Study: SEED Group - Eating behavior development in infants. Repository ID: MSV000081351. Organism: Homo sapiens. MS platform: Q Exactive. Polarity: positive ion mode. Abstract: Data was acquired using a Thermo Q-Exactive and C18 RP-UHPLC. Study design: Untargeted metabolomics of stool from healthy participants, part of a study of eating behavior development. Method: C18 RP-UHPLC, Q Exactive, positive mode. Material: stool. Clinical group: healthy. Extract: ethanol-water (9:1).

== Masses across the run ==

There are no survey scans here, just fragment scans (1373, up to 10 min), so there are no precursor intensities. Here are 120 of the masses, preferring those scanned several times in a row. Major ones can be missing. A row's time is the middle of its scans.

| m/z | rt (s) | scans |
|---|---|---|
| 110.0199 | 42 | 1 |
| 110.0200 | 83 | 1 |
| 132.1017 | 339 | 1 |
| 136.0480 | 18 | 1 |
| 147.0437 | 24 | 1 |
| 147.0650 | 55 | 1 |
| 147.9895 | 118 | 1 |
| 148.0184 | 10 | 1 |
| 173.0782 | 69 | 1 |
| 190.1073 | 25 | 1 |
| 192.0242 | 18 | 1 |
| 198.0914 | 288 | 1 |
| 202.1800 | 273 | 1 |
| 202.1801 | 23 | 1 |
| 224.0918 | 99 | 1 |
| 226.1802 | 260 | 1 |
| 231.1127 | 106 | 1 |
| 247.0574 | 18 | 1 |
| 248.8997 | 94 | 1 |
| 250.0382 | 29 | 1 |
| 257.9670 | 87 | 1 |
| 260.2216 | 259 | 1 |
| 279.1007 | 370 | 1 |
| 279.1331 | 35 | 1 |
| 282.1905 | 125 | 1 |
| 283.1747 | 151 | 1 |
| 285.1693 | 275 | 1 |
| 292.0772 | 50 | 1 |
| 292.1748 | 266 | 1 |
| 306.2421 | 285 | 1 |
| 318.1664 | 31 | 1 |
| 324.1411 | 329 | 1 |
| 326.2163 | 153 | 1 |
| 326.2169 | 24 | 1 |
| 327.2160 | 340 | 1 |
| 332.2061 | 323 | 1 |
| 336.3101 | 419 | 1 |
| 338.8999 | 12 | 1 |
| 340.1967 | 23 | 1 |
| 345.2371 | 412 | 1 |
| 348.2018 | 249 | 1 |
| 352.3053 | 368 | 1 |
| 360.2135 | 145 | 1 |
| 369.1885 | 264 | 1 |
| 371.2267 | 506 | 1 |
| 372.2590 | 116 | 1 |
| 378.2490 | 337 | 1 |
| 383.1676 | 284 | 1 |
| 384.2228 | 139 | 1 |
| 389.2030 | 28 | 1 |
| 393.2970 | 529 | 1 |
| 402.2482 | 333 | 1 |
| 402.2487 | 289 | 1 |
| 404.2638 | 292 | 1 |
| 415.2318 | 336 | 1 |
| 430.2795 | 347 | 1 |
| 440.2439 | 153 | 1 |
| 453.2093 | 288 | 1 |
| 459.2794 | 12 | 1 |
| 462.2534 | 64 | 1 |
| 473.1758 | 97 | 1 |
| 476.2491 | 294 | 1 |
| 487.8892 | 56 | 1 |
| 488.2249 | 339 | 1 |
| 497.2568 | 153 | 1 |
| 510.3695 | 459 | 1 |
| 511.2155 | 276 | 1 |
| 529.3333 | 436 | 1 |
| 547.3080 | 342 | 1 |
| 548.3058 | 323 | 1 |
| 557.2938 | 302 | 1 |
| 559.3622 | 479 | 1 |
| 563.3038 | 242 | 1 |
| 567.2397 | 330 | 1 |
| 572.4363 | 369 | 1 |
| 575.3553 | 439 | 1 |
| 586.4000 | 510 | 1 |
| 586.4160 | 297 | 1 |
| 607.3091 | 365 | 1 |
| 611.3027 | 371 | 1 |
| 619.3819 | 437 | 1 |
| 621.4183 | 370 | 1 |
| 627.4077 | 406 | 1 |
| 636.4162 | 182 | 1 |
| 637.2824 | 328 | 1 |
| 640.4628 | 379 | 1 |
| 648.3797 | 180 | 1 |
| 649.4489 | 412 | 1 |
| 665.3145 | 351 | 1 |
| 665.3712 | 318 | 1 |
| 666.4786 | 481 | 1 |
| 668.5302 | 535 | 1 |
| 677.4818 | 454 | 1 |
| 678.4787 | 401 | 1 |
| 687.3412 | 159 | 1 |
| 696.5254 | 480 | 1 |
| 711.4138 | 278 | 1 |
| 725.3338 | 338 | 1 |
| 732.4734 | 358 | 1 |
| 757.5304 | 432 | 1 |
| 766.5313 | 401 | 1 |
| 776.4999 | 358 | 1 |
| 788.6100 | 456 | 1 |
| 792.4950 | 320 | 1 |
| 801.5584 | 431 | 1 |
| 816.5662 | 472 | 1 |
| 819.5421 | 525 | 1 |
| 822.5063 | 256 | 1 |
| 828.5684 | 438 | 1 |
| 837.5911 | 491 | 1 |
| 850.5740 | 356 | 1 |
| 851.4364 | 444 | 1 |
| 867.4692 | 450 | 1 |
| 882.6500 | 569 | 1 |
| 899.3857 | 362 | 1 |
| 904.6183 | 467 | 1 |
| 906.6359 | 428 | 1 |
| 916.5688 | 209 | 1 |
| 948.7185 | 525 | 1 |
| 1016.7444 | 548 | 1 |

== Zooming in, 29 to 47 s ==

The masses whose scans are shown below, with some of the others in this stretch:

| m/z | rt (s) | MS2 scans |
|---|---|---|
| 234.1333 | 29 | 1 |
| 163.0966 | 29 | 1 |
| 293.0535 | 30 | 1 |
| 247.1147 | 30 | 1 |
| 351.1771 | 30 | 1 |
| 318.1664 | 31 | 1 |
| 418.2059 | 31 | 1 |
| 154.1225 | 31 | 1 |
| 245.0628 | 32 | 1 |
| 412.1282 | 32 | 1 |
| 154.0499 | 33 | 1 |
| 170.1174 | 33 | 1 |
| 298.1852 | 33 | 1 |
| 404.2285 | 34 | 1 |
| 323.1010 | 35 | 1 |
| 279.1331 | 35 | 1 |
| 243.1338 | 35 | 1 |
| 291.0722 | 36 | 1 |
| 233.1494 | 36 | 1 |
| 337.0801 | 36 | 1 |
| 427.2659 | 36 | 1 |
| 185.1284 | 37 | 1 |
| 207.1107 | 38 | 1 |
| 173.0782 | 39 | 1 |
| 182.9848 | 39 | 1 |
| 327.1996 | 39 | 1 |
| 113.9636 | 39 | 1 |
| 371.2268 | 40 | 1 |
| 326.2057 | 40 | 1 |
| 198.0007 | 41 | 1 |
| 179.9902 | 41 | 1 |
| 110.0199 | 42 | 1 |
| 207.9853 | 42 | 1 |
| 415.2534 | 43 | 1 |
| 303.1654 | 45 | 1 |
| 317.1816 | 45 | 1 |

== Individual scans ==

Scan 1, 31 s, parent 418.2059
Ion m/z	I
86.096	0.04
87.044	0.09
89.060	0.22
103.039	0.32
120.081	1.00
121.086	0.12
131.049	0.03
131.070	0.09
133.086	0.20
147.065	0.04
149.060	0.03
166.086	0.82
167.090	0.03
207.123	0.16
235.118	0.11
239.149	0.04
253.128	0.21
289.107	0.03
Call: Formula candidates: C19H32NO9+ 0.79. Top candidate: [M+NH4]+ of C19H28O9. Assuming C19H32NO9+: fragments: 253.128 C10H21O7+, 239.149 C10H23O6+, 235.118 C10H19O6+, 207.123 C9H19O5+, 166.086 C9H12NO2+, 147.065 C6H11O4+, 131.070 C6H11O3+, 103.039 C4H7O3+, 89.060 C4H9O2+, 87.044 C4H7O2+. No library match.

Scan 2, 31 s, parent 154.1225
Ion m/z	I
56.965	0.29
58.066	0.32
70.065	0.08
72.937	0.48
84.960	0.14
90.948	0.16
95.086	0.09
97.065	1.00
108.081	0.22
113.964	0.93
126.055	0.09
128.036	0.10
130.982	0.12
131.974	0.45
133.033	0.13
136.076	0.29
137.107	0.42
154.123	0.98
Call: Tentative composition C9H16NO+.

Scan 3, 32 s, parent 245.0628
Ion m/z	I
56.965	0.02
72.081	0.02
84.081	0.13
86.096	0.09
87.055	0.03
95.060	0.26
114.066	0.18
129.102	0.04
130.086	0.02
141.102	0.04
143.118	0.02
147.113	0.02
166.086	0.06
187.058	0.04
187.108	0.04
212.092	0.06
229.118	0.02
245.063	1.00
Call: Tentative composition C9H10N4NaO3+. This ion alone may not settle the call.

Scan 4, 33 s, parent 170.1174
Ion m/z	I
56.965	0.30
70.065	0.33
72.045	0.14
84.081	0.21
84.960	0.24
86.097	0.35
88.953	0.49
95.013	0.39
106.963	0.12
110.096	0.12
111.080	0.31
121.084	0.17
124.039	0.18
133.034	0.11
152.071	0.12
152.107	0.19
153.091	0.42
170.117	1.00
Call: Ion formula C9H16NO2+; adduct and structure open. Confidence 0.96.
Peak assignments:
- 70.065 C4H8N+ (loss of C5H8O2)
- 72.045 C3H6NO+ (loss of C6H10O)
- 84.081 C5H10N+ (loss of C4H6O2)
- 86.097 C5H12N+ (loss of C4H4O2)
- 110.096 C7H12N+ (loss of C2H4O2)
- 111.080 C7H11O+ (loss of C2H5NO)
- 152.107 C9H14NO+ (loss of H2O)
- 153.091 C9H13O2+ (loss of NH3)
- 170.117 C9H16NO2+ precursor

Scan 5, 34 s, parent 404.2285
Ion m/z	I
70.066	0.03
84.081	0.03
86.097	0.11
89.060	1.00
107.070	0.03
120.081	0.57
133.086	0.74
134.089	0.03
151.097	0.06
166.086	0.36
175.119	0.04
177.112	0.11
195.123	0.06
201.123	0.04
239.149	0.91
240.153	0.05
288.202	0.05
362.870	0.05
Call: Fragments with one fitting formula: 120.081 C8H10N+, 89.060 C4H9O2+, 86.097 C5H12N+. Commonly read as 120.081 (phenylalanine immonium), 89.060 (polyethylene glycol unit), though other structures fit. Formula candidates: C19H34NO8+ 0.42. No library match.

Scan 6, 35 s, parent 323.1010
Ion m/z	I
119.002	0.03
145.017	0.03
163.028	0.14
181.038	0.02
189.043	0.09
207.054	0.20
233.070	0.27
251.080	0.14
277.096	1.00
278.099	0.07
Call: Likely metal adduct ion. Confidence 0.51.

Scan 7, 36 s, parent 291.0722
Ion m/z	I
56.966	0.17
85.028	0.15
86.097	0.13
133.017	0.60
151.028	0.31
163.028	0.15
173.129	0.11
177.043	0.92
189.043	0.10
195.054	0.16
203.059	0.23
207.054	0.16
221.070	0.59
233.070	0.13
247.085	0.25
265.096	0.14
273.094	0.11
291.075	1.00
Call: Likely calcium adduct ion: CaC8H20O7Na+. Confidence 0.58.

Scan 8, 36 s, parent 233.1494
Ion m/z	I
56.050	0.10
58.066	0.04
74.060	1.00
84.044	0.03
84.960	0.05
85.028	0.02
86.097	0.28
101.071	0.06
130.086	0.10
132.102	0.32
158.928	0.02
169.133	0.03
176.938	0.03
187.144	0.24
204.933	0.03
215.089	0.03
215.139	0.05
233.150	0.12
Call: Ion C10H21N2O4+, likely [M+H]+ of C10H20N2O4; structure open. Confidence 0.98. Class: Carboxylic acids and derivatives.
Peak assignments:
- 56.050 C3H6N+ (loss of C7H15NO4)
- 74.060 C3H8NO+ (loss of C7H13NO3)
- 86.097 C5H12N+ (loss of C5H9NO4)
- 101.071 C4H9N2O+ (loss of C6H12O3)
- 130.086 C6H12NO2+ (loss of C4H9NO2)
- 132.102 C6H14NO2+ (loss of C4H7NO2)
- 187.144 C9H19N2O2+ (loss of CH2O2)
- 215.139 C10H19N2O3+ (loss of H2O)
- 233.150 C10H21N2O4+ precursor

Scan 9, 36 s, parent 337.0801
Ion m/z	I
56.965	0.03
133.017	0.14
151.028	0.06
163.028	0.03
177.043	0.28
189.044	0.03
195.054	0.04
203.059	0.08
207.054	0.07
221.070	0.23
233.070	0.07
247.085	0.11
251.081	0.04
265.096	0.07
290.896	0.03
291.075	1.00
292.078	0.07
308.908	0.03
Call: Likely metal adduct ion. Confidence 0.57.

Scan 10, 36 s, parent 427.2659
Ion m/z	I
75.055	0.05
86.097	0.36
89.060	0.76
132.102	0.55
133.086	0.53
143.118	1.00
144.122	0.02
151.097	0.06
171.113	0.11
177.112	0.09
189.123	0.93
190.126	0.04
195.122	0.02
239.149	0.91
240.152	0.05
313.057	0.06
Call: Fragments with one fitting formula: 143.118 C7H15N2O+, 132.102 C6H14NO2+, 89.060 C4H9O2+, 86.097 C5H12N+. Commonly read as 89.060 (polyethylene glycol unit), 86.097 (leucine or isoleucine immonium), though other structures fit. No confident formula. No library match.

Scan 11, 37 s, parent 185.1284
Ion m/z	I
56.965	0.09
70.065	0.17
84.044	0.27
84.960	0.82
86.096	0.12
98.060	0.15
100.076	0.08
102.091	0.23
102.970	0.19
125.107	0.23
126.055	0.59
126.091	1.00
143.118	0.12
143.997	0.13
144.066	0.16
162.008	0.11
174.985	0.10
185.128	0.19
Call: Ion C9H17N2O2+, likely [M+H]+ of C9H16N2O2; structure open. Confidence 0.84.
Chance of each structure for C9H16N2O2 [M+H]+:
- N-(4-acetamidobutyl)prop-2-enamide, C=CC(=O)NCCCCNC(C)=O (in silico), p=0.09
- N-[3-(2-oxopyrrolidin-1-yl)propyl]acetamide, CC(=O)NCCCN1CCCC1=O, p=0.04
- not listed, p=0.87
Peak assignments:
- 70.065 C4H8N+ (loss of C5H9NO2)
- 84.044 C4H6NO+ (loss of C5H11NO)
- 86.096 C5H12N+ (loss of C4H5NO2)
- 98.060 C5H8NO+ (loss of C4H9NO)
- 100.076 C5H10NO+ (loss of C4H7NO)
- 102.091 C5H12NO+ (loss of C4H5NO)
- 125.107 C7H13N2+ (loss of C2H4O2)
- 126.055 C6H8NO2+ (loss of C3H9N)
- 126.091 C7H12NO+ (loss of C2H5NO)
- 143.118 C7H15N2O+ (loss of C2H2O)
- 185.128 C9H17N2O2+ precursor

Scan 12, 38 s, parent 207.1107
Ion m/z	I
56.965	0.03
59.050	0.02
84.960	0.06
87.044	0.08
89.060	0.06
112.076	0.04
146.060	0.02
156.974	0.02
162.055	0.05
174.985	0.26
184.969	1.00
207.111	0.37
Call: Comes out with scan 11, and the two masses fit one molecule, C9H16N2O2, as [M+H]+ there and [M+Na]+ here. That would make the ion C9H16N2NaO2+.

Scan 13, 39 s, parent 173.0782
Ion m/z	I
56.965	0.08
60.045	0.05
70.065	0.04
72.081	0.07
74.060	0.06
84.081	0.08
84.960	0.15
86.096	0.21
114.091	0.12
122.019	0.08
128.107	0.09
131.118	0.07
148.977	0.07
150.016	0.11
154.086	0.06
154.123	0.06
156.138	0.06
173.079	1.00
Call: Fragments with one fitting formula: 70.065 C4H8N+. Commonly read as 70.065 (proline immonium), though other structures fit. No confident formula. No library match.

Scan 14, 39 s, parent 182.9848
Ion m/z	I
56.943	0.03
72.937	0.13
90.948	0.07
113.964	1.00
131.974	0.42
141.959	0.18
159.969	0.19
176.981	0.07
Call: Likely inorganic or metal-containing ion. Confidence 0.80.

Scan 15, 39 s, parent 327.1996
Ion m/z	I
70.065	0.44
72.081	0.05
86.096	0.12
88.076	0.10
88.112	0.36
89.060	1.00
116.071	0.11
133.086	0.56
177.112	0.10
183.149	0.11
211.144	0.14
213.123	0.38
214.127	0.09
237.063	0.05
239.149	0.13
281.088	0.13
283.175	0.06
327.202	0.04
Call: Fragments with one fitting formula: 116.071 C5H10NO2+, 89.060 C4H9O2+, 88.112 C5H14N+, 88.076 C4H10NO+, 86.096 C5H12N+, 70.065 C4H8N+. Commonly read as 89.060 (polyethylene glycol unit), 70.065 (proline immonium), though other structures fit. No confident formula. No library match.

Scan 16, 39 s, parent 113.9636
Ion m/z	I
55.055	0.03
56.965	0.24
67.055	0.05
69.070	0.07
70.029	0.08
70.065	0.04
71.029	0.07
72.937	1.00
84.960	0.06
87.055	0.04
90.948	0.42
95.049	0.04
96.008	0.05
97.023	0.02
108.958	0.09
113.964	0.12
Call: Likely iron adduct ion: FeC2H4NO+. Confidence 0.97.

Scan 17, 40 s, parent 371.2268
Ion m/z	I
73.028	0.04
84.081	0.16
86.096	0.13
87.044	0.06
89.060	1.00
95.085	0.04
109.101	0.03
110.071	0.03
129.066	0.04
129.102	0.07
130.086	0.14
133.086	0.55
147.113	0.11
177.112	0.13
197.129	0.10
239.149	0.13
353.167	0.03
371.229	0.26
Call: Fragments with one fitting formula: 147.113 C6H15N2O2+, 130.086 C6H12NO2+, 89.060 C4H9O2+, 87.044 C4H7O2+, 86.096 C5H12N+, 84.081 C5H10N+. Commonly read as 89.060 (polyethylene glycol unit), 84.081 (lysine or pipecolate immonium), though other structures fit. No confident formula. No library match.

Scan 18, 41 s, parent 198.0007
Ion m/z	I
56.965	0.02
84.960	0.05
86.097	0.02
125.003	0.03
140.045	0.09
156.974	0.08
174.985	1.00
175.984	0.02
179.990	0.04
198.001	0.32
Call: Likely inorganic or metal-containing ion. This scan alone may not settle the call. Confidence 0.78.

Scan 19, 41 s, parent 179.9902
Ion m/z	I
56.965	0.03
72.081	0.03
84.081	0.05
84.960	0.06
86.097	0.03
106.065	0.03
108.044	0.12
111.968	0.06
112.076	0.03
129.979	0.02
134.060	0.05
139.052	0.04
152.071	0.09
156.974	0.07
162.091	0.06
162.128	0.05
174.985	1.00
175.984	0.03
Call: Likely inorganic or metal-containing ion. This scan alone may not settle the call. Confidence 0.78.

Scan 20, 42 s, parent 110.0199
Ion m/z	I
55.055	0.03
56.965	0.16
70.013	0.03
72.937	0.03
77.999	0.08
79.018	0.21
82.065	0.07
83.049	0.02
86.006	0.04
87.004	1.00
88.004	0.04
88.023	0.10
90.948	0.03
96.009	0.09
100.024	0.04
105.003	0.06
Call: Likely inorganic or metal-containing ion. This scan alone may not settle the call. Confidence 0.89.

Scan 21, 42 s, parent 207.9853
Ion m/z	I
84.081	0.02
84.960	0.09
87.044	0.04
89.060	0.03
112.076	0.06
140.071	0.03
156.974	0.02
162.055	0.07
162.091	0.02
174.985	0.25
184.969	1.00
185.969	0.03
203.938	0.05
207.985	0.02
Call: Likely inorganic or metal-containing ion. Confidence 0.80.

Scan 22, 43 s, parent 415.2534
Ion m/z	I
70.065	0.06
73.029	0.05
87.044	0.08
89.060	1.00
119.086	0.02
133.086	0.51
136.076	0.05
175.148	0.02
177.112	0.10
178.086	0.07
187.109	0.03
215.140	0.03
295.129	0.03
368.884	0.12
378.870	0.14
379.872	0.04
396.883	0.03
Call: [M+H]+ of C18H38O10; probably Nonaethylene glycol, OCCOCCOCCOCCOCCOCCOCCOCCOCCO or a near isomer. Confidence 0.77. Class: Organooxygen compounds.
Chance of each structure for C18H38O10 [M+H]+:
- Nonaethylene glycol, OCCOCCOCCOCCOCCOCCOCCOCCOCCO, p=0.42
- not listed, p=0.58
Peak assignments:
- 73.029 C3H5O2+
- 87.044 C4H7O2+
- 89.060 C4H9O2+

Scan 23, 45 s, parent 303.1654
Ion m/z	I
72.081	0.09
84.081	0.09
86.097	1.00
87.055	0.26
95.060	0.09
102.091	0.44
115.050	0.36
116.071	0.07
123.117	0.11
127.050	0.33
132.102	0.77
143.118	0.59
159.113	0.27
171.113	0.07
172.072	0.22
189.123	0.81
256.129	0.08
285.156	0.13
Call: Ion C12H23N4O5+, likely [M+H]+ of C12H22N4O5; structure open. Confidence 0.99. Class: Polypeptides.
Chance of each structure for C12H22N4O5 [M+H]+:
- CC(C)CC(NC(=O)CNC(=O)CNC(=O)CN)C(=O)O, p=0.13
- not listed, p=0.87
Peak assignments:
- 72.081 C4H10N+
- 84.081 C5H10N+
- 86.097 C5H12N+
- 87.055 C3H7N2O+
- 95.060 C5H7N2+
- 102.091 C5H12NO+
- 115.050 C4H7N2O2+ (loss of C8H16N2O3)
- 116.071 C5H10NO2+ (loss of C7H13N3O3)
- 123.117 C9H15+ (loss of C3H8N4O5)
- 127.050 C5H7N2O2+ (loss of C7H16N2O3)
- 132.102 C6H14NO2+ (loss of C6H9N3O3)
- 143.118 C7H15N2O+ (loss of C5H8N2O4)
- 159.113 C7H15N2O2+ (loss of C5H8N2O3)
- 171.113 C8H15N2O2+ (loss of C4H8N2O3)
- 172.072 C6H10N3O3+ (loss of C6H13NO2)
- 189.123 C8H17N2O3+ (loss of C4H6N2O2)
- 256.129 C11H18N3O4+ (loss of CH5NO)
- 285.156 C12H21N4O4+ (loss of H2O)

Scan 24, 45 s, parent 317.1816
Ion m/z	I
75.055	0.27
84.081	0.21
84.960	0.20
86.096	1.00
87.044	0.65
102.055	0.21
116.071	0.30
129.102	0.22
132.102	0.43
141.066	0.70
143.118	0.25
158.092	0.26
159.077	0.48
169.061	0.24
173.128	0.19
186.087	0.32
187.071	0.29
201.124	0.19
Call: Ion C13H25N4O5+, likely [M+H]+ of C13H24N4O5; structure open. Confidence 0.92.
Peak assignments:
- 75.055 C2H7N2O+
- 84.081 C5H10N+
- 86.096 C5H12N+
- 87.044 C4H7O2+
- 102.055 C4H8NO2+
- 116.071 C5H10NO2+
- 129.102 C6H13N2O+ (loss of C7H12N2O4)
- 132.102 C6H14NO2+ (loss of C7H11N3O3)
- 141.066 C6H9N2O2+ (loss of C7H16N2O3)
- 143.118 C7H15N2O+ (loss of C6H10N2O4)
- 158.092 C6H12N3O2+ (loss of C7H13NO3)
- 159.077 C6H11N2O3+ (loss of C7H14N2O2)
- 169.061 C7H9N2O3+ (loss of C6H16N2O2)
- 173.128 C8H17N2O2+ (loss of C5H8N2O3)
- 186.087 C7H12N3O3+ (loss of C6H13NO2)
- 187.071 C7H11N2O4+ (loss of C6H14N2O)
- 201.124 C9H17N2O3+ (loss of C4H8N2O2)

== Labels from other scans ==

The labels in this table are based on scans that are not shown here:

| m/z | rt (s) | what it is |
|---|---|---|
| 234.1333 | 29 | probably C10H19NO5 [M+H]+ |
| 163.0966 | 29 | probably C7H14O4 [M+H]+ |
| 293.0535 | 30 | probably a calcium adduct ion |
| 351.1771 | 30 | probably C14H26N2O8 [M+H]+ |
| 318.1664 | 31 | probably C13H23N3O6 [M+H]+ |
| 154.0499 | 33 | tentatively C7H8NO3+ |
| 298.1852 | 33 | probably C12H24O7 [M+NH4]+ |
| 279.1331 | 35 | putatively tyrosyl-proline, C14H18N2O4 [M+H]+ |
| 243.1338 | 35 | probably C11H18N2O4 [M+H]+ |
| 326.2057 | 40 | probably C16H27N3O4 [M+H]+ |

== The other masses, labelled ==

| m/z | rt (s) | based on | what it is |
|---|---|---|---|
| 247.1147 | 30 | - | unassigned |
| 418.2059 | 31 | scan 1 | unassigned |
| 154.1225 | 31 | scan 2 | tentatively C9H16NO+ |
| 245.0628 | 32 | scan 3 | tentatively C9H10N4NaO3+ |
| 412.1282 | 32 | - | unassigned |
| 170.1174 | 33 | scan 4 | C9H16NO2+ |
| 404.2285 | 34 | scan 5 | unassigned |
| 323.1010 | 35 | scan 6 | probably a metal adduct ion |
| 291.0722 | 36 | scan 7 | probably a calcium adduct ion |
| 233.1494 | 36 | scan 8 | probably C10H20N2O4 [M+H]+ |
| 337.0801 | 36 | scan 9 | probably a metal adduct ion |
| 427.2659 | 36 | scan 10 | unassigned |
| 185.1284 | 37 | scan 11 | probably C9H16N2O2 [M+H]+ |
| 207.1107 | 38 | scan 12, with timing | probably [M+Na]+ of the molecule that gives 185.1284 (C9H16N2O2) |
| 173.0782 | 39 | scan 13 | unassigned |
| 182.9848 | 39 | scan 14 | probably an inorganic or metal-containing ion |
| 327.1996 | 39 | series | likely a PEG-type polymer or detergent, one of a series 44.026 Da apart in neutral mass |
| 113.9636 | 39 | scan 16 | probably an iron adduct ion |
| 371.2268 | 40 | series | likely a PEG-type polymer or detergent, one of a series 44.026 Da apart in neutral mass |
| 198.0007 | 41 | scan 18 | probably an inorganic or metal-containing ion |
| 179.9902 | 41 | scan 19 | probably an inorganic or metal-containing ion |
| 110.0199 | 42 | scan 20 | probably an inorganic or metal-containing ion |
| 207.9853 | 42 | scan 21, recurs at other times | probably an inorganic or metal-containing ion (perhaps background, or a peak's tail) |
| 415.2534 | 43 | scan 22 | likely Nonaethylene glycol or an isomer, C18H38O10 [M+H]+, usually a lab contaminant |
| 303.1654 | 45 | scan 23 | probably C12H22N4O5 [M+H]+ |
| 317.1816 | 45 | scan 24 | probably C13H24N4O5 [M+H]+ |

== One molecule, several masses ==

- At 37 s, 2 masses probably come from one molecule, C9H16N2O2: 185.1284 [M+H]+ and 207.1107 [M+Na]+.